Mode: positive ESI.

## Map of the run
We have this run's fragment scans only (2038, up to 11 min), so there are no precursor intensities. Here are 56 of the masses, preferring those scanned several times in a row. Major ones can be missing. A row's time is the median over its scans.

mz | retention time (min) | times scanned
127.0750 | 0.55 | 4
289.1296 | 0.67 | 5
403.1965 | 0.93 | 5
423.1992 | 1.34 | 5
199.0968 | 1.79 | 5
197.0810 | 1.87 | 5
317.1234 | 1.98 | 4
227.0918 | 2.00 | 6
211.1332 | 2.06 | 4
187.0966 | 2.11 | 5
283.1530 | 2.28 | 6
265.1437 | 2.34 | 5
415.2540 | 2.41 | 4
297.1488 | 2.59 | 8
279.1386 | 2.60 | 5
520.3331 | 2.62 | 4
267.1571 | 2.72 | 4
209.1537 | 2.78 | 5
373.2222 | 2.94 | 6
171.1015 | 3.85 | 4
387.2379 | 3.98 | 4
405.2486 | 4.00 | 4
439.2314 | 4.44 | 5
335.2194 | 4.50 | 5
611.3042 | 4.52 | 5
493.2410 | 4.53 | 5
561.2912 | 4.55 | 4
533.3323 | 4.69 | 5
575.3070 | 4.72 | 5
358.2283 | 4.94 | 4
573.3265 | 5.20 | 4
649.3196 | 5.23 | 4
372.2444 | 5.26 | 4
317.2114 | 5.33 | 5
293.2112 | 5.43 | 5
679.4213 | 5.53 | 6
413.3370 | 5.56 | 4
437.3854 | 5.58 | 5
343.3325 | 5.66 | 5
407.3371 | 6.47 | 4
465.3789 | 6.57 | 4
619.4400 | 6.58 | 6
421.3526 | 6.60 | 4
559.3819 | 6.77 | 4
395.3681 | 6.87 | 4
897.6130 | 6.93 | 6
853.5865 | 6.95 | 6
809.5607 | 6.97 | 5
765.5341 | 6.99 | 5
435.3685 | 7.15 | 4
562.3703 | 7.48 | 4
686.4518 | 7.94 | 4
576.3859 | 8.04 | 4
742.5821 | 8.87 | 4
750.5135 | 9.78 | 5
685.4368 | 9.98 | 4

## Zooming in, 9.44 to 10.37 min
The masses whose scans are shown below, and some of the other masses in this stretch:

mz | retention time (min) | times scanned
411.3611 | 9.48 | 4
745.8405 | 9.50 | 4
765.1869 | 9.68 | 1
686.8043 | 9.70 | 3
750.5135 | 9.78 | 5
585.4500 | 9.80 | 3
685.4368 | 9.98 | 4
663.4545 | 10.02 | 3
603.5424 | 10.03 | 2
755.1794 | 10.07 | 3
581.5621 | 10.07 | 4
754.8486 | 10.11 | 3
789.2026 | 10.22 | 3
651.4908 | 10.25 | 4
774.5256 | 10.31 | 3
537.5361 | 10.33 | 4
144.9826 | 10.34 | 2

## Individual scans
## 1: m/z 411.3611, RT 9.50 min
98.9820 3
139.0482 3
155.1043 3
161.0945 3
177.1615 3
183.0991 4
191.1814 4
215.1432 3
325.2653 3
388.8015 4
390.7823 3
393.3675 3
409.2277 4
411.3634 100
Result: Ion formula probably C29H47O+. A better scan would help confirm this.

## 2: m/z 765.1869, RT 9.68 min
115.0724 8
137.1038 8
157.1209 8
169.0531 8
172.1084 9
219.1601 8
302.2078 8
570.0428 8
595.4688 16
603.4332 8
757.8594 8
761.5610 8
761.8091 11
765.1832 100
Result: Ion formula probably C32H38NaO20+. A better scan would help confirm this.

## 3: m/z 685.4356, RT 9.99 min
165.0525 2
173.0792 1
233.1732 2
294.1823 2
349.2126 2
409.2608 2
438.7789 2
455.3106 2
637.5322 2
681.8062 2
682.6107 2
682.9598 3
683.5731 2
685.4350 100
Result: Composition C42H63NaO4P+; not identified further. Another ion of the same compound would help confirm this.

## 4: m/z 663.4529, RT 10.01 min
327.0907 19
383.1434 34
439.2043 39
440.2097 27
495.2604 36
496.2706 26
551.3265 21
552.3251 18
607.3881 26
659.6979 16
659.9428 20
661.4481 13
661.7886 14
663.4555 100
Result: Assigned ions: 551.3265 C34H48O4P+, 439.2043 C26H32O4P+. Likely formula C42H63O4P ([M+H]+, ion C42H64O4P+).

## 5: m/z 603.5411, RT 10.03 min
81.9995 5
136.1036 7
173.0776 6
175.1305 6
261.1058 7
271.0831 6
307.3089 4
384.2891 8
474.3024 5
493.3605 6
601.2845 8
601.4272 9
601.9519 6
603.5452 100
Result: Ion formula probably C36H72N2NaO3+. Another ion of the same compound would help confirm this.

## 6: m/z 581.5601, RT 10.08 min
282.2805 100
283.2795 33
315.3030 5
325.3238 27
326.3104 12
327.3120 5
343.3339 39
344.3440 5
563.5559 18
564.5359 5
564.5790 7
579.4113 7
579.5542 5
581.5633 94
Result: Composition C36H73N2O3+; not identified further. A better scan would help confirm this.

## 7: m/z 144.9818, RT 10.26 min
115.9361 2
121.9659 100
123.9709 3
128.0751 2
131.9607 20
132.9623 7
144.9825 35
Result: Probably not a sample metabolite as such: iron adduct ion, FeC3H7NO2+. (p = 0.95)

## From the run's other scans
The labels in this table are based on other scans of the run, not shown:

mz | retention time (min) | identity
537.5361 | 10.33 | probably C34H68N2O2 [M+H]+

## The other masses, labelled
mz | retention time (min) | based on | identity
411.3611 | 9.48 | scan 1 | tentatively C29H47O+
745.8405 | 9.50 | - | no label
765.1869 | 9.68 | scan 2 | tentatively C32H38NaO20+
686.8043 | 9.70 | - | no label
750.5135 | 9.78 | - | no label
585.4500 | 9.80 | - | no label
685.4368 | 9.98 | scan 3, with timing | probably [M+Na]+ of the molecule that gives 663.4545 (C42H63O4P)
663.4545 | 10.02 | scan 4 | probably C42H63O4P [M+H]+
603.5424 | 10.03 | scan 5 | tentatively C36H72N2NaO3+
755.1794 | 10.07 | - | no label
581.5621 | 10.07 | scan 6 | probably C36H73N2O3+
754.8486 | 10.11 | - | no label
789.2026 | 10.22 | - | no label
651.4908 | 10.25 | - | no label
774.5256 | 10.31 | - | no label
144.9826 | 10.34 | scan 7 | probably an iron adduct ion

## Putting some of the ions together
- At 10.02 min, 2 masses probably come from one molecule, C42H63O4P: 663.4545 [M+H]+ and 685.4368 [M+Na]+.